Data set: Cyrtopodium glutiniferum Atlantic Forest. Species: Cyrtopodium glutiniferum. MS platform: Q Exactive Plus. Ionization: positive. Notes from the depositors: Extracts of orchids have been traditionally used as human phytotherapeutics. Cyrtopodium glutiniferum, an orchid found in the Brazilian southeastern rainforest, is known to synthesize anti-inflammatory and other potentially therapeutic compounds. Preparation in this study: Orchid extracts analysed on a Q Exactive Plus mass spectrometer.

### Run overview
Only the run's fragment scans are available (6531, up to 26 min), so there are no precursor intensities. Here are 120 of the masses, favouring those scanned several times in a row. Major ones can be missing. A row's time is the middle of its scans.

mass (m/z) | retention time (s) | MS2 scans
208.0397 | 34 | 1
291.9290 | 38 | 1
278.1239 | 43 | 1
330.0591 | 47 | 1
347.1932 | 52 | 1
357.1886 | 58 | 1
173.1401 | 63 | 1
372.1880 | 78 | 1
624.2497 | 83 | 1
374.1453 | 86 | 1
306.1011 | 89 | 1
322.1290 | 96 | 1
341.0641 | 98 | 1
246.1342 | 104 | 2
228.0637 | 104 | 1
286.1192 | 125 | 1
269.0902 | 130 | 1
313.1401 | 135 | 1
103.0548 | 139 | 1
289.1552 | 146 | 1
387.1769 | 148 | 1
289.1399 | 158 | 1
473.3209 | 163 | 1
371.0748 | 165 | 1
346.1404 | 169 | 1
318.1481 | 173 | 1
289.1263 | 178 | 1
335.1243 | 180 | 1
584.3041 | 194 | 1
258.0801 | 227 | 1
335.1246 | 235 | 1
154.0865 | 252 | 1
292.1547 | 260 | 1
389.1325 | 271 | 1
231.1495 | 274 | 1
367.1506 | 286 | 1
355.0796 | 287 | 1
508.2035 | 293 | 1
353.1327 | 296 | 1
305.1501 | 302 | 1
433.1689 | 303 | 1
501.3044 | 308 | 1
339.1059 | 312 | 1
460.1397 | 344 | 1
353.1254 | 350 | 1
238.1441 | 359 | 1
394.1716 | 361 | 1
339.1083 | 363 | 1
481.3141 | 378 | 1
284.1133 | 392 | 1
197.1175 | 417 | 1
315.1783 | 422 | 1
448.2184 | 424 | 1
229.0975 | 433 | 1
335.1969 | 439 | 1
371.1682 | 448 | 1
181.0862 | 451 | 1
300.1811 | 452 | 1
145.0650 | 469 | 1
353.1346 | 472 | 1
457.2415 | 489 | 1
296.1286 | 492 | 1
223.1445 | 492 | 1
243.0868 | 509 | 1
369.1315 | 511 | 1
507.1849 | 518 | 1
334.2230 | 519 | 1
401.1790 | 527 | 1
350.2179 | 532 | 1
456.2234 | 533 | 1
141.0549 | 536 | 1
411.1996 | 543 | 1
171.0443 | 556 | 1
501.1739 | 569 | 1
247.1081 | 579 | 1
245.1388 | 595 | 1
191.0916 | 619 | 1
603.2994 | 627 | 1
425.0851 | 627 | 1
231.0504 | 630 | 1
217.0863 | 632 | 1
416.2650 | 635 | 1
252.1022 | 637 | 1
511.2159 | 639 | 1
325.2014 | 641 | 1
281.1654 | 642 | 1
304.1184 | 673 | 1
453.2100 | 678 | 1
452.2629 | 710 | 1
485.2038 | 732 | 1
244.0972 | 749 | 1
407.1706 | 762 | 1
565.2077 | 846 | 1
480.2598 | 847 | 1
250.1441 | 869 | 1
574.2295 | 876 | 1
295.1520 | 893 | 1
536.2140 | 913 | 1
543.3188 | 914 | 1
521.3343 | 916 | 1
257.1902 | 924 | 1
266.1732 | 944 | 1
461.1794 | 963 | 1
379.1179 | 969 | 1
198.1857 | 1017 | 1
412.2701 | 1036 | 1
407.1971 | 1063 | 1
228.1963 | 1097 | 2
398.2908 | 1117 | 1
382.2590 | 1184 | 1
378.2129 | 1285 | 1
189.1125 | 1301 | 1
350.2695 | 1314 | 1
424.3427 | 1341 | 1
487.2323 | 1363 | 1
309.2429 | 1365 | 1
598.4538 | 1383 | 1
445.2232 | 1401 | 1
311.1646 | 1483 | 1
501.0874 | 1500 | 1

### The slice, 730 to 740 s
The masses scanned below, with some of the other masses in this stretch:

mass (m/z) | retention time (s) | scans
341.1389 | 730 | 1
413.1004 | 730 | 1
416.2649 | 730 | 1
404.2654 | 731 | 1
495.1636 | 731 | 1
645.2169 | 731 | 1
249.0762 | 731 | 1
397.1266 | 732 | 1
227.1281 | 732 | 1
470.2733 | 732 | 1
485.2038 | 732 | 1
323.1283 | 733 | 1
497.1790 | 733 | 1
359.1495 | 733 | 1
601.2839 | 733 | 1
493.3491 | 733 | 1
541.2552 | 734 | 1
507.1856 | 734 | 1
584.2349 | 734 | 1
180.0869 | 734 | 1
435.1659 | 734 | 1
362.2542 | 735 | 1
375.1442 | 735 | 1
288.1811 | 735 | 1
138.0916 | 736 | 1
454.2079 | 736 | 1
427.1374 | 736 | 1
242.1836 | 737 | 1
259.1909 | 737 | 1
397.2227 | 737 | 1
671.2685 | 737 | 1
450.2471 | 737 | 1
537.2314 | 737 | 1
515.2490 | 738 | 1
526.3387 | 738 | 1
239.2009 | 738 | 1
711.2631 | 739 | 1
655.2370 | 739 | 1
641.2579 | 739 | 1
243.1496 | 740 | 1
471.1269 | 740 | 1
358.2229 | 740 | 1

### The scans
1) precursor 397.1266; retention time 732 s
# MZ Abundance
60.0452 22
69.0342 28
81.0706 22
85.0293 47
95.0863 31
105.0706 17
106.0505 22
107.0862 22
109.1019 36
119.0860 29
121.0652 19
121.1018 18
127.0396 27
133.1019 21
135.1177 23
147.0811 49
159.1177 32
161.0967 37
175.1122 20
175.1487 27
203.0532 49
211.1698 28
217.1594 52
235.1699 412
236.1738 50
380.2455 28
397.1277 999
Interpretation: Composition C20H22NaO7+; not identified further. This ion alone may not settle the call.

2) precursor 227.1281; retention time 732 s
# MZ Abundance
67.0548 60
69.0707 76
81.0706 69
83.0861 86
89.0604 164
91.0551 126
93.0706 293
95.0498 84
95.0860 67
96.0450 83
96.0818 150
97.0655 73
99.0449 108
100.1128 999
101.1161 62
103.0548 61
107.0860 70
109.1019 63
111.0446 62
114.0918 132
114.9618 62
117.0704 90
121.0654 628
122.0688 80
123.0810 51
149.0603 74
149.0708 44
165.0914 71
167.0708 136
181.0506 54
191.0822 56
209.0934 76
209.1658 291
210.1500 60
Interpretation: Tentative composition C12H19O4+.

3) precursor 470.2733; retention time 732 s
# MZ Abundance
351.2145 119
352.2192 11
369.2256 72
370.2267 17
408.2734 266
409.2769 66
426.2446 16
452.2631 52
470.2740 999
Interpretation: Ion C22H41NNaO8+, likely [M+Na]+ of C22H41NO8; structure open.
Peak assignments: 369.2256 C18H34NaO6+ (loss of C4H7NO2); 408.2734 C21H39NNaO5+ (loss of CH2O3); 452.2631 C22H39NNaO7+ (loss of H2O); 470.2740 precursor
Possible structures for C22H41NO8 [M+Na]+ (probability): CC(O)C(NC(=O)CCCCCCCCCCCOC1OC(C)C(O)CC1O)C(=O)O (in silico): 6%; CC(CCCCCCCCCC(=O)NC(C(=O)O)C(C)O)OC1OC(C)C(O)CC1O (in silico): 5%; none of these: 89%

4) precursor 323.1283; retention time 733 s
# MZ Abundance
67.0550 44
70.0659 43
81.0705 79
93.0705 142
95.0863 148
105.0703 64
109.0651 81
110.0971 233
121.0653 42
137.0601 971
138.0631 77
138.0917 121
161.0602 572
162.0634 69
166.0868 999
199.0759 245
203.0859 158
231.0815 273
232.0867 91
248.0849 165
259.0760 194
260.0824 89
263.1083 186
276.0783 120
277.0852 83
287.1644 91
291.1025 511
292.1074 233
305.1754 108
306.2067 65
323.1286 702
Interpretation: Tentative composition C20H19O4+.
Peak assignments: 67.0550 C5H7+; 81.0705 C6H9+; 93.0705 C7H9+; 95.0863 C7H11+; 105.0703 C8H9+; 109.0651 C7H9O+; 121.0653 C8H9O+; 137.0601 C8H9O2+ (loss of C12H10O2); 161.0602 C10H9O2+ (loss of C10H10O2); 199.0759 C13H11O2+ (loss of C7H8O2); 203.0859 C16H11+ (loss of C4H8O4); 231.0815 C17H11O+ (loss of C3H8O3); 248.0849 C17H12O2+•; 259.0760 C18H11O2+; 263.1083 C18H15O2+ (loss of C2H4O2); 291.1025 C19H15O3+ (loss of CH4O); 323.1286 precursor

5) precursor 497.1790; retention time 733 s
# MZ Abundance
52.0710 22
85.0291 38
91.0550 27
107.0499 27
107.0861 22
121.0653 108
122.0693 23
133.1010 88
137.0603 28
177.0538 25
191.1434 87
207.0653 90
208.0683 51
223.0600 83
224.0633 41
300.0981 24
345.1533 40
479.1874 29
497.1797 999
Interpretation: Low-mass fragments fit 137.0603 C8H9O2+, 121.0653 C8H9O+, 107.0861 C8H11+, 107.0499 C7H7O+, 91.0550 C7H7+, 85.0291 C4H5O2+. Commonly read as 91.0550 (benzyl or tropylium), though other structures fit.

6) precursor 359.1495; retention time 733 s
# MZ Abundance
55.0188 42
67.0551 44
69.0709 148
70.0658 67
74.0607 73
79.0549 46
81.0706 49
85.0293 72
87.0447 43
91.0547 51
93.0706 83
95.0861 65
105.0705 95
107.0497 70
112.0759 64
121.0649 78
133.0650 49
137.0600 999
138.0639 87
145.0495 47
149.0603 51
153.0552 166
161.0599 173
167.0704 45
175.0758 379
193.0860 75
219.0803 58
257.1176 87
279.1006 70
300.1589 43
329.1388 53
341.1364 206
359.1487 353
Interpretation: Ion C20H23O6+, likely [M+H]+ of C20H22O6; structure open.
Peak assignments: 55.0188 C3H3O+; 67.0551 C5H7+; 69.0709 C5H9+; 79.0549 C6H7+; 81.0706 C6H9+; 85.0293 C4H5O2+; 87.0447 C4H7O2+; 91.0547 C7H7+; 93.0706 C7H9+; 95.0861 C7H11+; 105.0705 C8H9+; 107.0497 C7H7O+; 121.0649 C8H9O+; 133.0650 C9H9O+; 137.0600 C8H9O2+; 145.0495 C6H9O4+; 149.0603 C9H9O2+; 153.0552 C8H9O3+; 161.0599 C10H9O2+ (loss of C10H14O4); 167.0704 C9H11O3+ (loss of C11H12O3); 175.0758 C11H11O2+ (loss of C9H12O4); 193.0860 C11H13O3+ (loss of C9H10O3); 257.1176 C16H17O3+ (loss of C4H6O3); 359.1487 precursor
Possible structures for C20H22O6 [M+H]+ (probability): Dehydrodiconiferyl alcohol, COc1cc(C2Oc3c(OC)cc(C=CCO)cc3C2CO)ccc1O: 6%; COc1ccc(C2OCC3C(c4ccc(OC)c(O)c4)OCC23)cc1O: 5%; pinoresinol, COc1cc(C2OCC3C(c4ccc(O)c(OC)c4)OCC23)ccc1O: 4%; none of these: 85%

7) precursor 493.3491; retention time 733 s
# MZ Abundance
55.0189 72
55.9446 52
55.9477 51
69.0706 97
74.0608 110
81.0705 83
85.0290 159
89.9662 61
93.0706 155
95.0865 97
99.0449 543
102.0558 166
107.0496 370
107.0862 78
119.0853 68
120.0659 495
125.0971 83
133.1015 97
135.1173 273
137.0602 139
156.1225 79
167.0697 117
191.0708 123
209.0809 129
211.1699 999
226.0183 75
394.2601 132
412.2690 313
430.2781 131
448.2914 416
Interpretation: Low-mass fragments fit 135.1173 C10H15+, 133.1015 C10H13+, 125.0971 C8H13O+, 120.0659 C4H10NO3+, 107.0862 C8H11+, 107.0496 C7H7O+, 102.0558 C4H8NO2+, 99.0449 C5H7O2+, 93.0706 C7H9+, 85.0290 C4H5O2+, 81.0705 C6H9+, 74.0608 C3H8NO+, 69.0706 C5H9+. Ranked ion formulas (unconfirmed): C24H49N2O8+ 0.19.

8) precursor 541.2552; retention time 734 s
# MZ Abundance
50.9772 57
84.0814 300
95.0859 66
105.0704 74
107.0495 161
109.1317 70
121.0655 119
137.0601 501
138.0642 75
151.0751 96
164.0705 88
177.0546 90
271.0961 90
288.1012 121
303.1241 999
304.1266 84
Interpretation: Low-mass fragments fit 121.0655 C8H9O+, 107.0495 C7H7O+, 105.0704 C8H9+, 95.0859 C7H11+, 84.0814 C5H10N+. Commonly read as 84.0814 (lysine or pipecolate immonium), though other structures fit.

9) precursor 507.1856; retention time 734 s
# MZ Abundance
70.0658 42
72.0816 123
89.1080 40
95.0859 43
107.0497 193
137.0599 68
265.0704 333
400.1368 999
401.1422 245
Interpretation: Low-mass fragments fit 107.0497 C7H7O+, 72.0816 C4H10N+.

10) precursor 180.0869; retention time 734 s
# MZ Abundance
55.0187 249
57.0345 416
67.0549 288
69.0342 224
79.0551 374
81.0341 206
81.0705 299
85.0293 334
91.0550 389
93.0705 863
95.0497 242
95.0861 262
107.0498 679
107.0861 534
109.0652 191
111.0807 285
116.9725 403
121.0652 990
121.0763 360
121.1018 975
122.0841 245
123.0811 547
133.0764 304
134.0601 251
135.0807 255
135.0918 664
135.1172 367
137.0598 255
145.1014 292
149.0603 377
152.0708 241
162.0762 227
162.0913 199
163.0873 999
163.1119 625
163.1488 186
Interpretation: Composition C6H14NO5+; not identified further. This ion alone may not settle the call. Some main peaks are unassigned, so the spectrum may be mixed.

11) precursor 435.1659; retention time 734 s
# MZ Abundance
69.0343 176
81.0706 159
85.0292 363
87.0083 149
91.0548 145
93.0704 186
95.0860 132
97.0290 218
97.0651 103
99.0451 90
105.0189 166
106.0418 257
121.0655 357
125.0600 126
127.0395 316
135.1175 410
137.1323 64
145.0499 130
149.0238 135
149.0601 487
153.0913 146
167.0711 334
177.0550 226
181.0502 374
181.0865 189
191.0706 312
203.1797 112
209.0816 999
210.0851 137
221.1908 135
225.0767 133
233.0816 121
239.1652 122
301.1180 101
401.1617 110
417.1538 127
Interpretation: Composition C22H27O9+; not identified further.
Peak assignments: 69.0343 C4H5O+; 81.0706 C6H9+; 85.0292 C4H5O2+; 87.0083 C3H3O3+; 91.0548 C7H7+; 93.0704 C7H9+; 95.0860 C7H11+; 97.0290 C5H5O2+; 97.0651 C6H9O+; 99.0451 C5H7O2+; 105.0189 C3H5O4+; 106.0418 C7H6O+•; 121.0655 C8H9O+; 125.0600 C7H9O2+; 127.0395 C6H7O3+; 135.1175 C10H15+; 137.1323 C10H17+; 145.0499 C6H9O4+; 149.0238 C8H5O3+; 149.0601 C9H9O2+; 153.0913 C9H13O2+; 167.0711 C9H11O3+; 177.0550 C10H9O3+; 181.0502 C9H9O4+; 181.0865 C10H13O3+; 191.0706 C11H11O3+; 203.1797 C15H23+; 209.0816 C11H13O4+; 225.0767 C11H13O5+; 233.0816 C13H13O4+; 239.1652 C14H23O3+ (loss of C8H4O6)

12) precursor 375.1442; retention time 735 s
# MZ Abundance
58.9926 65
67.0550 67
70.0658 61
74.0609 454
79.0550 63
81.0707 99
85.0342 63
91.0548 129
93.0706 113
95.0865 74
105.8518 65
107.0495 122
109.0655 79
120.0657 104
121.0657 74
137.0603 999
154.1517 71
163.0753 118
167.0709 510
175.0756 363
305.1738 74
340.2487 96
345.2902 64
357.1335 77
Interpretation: Ion C20H23O7+, likely [M+H]+ of C20H22O7; structure open.
Peak assignments: 67.0550 C5H7+; 79.0550 C6H7+; 81.0707 C6H9+; 91.0548 C7H7+; 93.0706 C7H9+; 95.0865 C7H11+; 107.0495 C7H7O+; 109.0655 C7H9O+; 121.0657 C8H9O+; 137.0603 C8H9O2+; 163.0753 C10H11O2+; 167.0709 C9H11O3+; 175.0756 C11H11O2+

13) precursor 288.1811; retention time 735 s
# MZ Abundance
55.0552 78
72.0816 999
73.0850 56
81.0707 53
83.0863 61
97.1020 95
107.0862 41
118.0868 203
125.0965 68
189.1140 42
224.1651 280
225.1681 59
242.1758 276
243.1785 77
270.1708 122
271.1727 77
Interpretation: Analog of 3-hydroxynonanoyl valine (CCCCCCC(O)CC(=O)NC(C(=O)O)C(C)C); mass difference +13.9793, +O -H2. That gives C14H25NO5 ([M+H]+). Probably CH2 oxidized to a carbonyl; the site is not known. Treat the relationship as a lead only.
Peak assignments: 55.0552 C4H7+; 72.0816 C4H10N+; 81.0707 C6H9+; 97.1020 C7H13+ (loss of C7H13NO5); 118.0868 C5H12NO2+ (loss of C9H14O3); 125.0965 C8H13O+ (loss of C6H13NO4); 224.1651 C13H22NO2+ (loss of CH2O2 + H2O); 242.1758 C13H24NO3+ (loss of CH2O2); 270.1708 C14H24NO4+ (loss of H2O)

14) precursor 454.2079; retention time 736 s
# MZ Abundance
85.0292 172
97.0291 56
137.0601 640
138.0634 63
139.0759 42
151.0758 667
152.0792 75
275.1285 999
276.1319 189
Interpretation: Ion C22H32NO9+, likely [M+NH4]+ of C22H28O9; structure open. Class: Stilbenes.
Peak assignments: 85.0292 C4H5O2+; 97.0291 C5H5O2+; 137.0601 C8H9O2+; 139.0759 C8H11O2+; 151.0758 C9H11O2+; 275.1285 C16H19O4+ (loss of C6H13NO5)
Possible structures for C22H28O9 [M+NH4]+ (probability): COc1cc(O)cc(CCc2cc(OC)cc(OC3OC(CO)C(O)C(O)C3O)c2)c1: 9%; COc1cc(CCc2cccc(O)c2OC)cc(OC2OC(CO)C(O)C(O)C2O)c1 (in silico): 4%; none of these: 87%

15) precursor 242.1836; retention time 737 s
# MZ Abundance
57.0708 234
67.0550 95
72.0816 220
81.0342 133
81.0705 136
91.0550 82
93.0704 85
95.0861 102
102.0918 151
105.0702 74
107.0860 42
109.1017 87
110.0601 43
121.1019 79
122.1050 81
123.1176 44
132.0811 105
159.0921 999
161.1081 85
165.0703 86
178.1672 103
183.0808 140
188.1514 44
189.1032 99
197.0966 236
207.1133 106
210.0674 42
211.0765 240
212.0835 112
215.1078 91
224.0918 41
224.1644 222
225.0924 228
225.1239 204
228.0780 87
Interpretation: Tentative composition C14H25O3+. The selected precursor is its M+1 isotope peak.

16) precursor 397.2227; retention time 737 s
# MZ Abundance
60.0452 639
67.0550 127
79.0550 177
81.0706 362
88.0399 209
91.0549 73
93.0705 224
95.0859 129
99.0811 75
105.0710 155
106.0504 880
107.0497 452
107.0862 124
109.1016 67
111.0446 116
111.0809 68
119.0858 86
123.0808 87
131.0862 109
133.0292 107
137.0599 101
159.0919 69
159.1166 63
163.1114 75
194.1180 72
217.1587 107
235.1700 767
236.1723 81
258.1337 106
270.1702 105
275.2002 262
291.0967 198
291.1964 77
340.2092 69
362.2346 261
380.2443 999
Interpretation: Composition C21H33O7+; not identified further. This scan alone may not settle the call.

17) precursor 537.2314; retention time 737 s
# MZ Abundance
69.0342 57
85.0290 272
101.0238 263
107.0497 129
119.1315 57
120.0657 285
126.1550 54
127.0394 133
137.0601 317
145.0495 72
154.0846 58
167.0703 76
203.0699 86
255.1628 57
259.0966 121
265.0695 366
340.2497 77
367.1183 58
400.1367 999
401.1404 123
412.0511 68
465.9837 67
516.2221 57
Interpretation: Low-mass fragments fit 127.0394 C6H7O3+, 120.0657 C4H10NO3+, 107.0497 C7H7O+, 101.0238 C4H5O3+, 85.0290 C4H5O2+, 69.0342 C4H5O+.

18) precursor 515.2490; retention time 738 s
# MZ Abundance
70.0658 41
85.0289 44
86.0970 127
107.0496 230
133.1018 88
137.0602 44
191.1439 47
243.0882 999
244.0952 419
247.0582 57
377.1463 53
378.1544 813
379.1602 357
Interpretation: Low-mass fragments fit 133.1018 C10H13+, 107.0496 C7H7O+, 86.0970 C5H12N+.

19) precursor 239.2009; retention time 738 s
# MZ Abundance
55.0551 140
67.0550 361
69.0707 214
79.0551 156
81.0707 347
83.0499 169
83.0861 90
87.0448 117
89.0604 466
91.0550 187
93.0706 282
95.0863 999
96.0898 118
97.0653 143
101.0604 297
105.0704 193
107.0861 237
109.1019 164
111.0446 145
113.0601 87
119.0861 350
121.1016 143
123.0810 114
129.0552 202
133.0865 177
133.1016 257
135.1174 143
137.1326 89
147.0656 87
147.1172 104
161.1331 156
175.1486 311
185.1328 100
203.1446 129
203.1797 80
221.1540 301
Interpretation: Ion C15H27O2+, likely [M+H]+ of C15H26O2; structure open.
Peak assignments: 55.0551 C4H7+ (loss of C11H20O2); 67.0550 C5H7+ (loss of C10H20O2); 69.0707 C5H9+ (loss of C10H18O2); 79.0551 C6H7+ (loss of C9H20O2); 81.0707 C6H9+ (loss of C9H18O2); 83.0499 C5H7O+ (loss of C10H20O); 83.0861 C6H11+ (loss of C9H16O2); 87.0448 C4H7O2+ (loss of C11H20); 91.0550 C7H7+; 93.0706 C7H9+ (loss of C8H18O2); 95.0863 C7H11+ (loss of C8H16O2); 97.0653 C6H9O+ (loss of C9H18O); 101.0604 C5H9O2+ (loss of C10H18); 105.0704 C8H9+; 107.0861 C8H11+ (loss of C7H16O2); 109.1019 C8H13+ (loss of C7H14O2); 111.0446 C6H7O2+ (loss of C9H20); 113.0601 C6H9O2+ (loss of C9H18); 119.0861 C9H11+; 121.1016 C9H13+ (loss of C6H14O2); 123.0810 C8H11O+ (loss of C7H16O); 135.1174 C10H15+ (loss of C5H12O2); 137.1326 C10H17+ (loss of C5H10O2); 161.1331 C12H17+; 175.1486 C13H19+; 203.1797 C15H23+ (loss of 2 H2O)

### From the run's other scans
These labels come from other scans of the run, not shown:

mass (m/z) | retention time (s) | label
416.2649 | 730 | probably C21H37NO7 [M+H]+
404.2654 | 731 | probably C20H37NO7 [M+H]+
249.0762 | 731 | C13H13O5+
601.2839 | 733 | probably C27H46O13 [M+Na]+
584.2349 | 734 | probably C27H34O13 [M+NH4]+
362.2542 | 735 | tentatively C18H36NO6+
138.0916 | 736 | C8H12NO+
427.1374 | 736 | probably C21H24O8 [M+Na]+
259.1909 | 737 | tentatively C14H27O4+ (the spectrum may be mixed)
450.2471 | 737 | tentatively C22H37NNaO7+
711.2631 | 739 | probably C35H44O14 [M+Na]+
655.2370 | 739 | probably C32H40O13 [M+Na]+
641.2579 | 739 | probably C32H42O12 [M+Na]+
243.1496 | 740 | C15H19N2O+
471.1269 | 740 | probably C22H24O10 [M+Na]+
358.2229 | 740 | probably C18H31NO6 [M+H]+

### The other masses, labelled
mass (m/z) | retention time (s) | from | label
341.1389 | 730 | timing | probably [M+H-H2O]+ of the molecule that gives 359.1495 (C20H22O6)
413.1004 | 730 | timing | probably [M+K]+ of the molecule that gives 375.1442 (C20H22O7)
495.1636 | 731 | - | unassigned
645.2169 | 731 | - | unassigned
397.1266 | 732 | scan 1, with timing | probably [M+Na]+ of the molecule that gives 375.1442 (C20H22O7)
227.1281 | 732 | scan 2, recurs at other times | tentatively C12H19O4+ (perhaps background, or a peak's tail)
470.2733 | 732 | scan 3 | probably C22H41NO8 [M+Na]+
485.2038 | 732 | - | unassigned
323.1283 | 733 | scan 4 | tentatively C20H19O4+
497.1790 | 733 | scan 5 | unassigned
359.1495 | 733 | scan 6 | probably C20H22O6 [M+H]+
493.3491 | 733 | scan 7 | unassigned
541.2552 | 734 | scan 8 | unassigned
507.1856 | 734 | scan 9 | unassigned
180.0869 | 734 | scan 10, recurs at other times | probably C6H14NO5+ (the spectrum may be mixed) (perhaps background, or a peak's tail)
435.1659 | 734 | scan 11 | C22H27O9+
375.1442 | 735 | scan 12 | probably C20H22O7 [M+H]+
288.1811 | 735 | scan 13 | probably C14H25NO5 [M+H]+
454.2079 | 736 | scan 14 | probably C22H28O9 [M+NH4]+
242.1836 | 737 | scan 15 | perhaps an isotope peak of C14H25O3+
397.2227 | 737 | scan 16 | probably C21H33O7+
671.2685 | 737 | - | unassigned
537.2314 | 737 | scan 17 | unassigned
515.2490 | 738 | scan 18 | unassigned
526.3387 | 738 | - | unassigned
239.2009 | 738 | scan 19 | probably C15H26O2 [M+H]+

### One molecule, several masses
- At 733 s, 2 masses probably come from one molecule, C20H22O6: 359.1495 [M+H]+ and 341.1389 [M+H-H2O]+.
- At 735 s, 3 masses probably come from one molecule, C20H22O7: 375.1442 [M+H]+, 397.1266 [M+Na]+ and 413.1004 [M+K]+.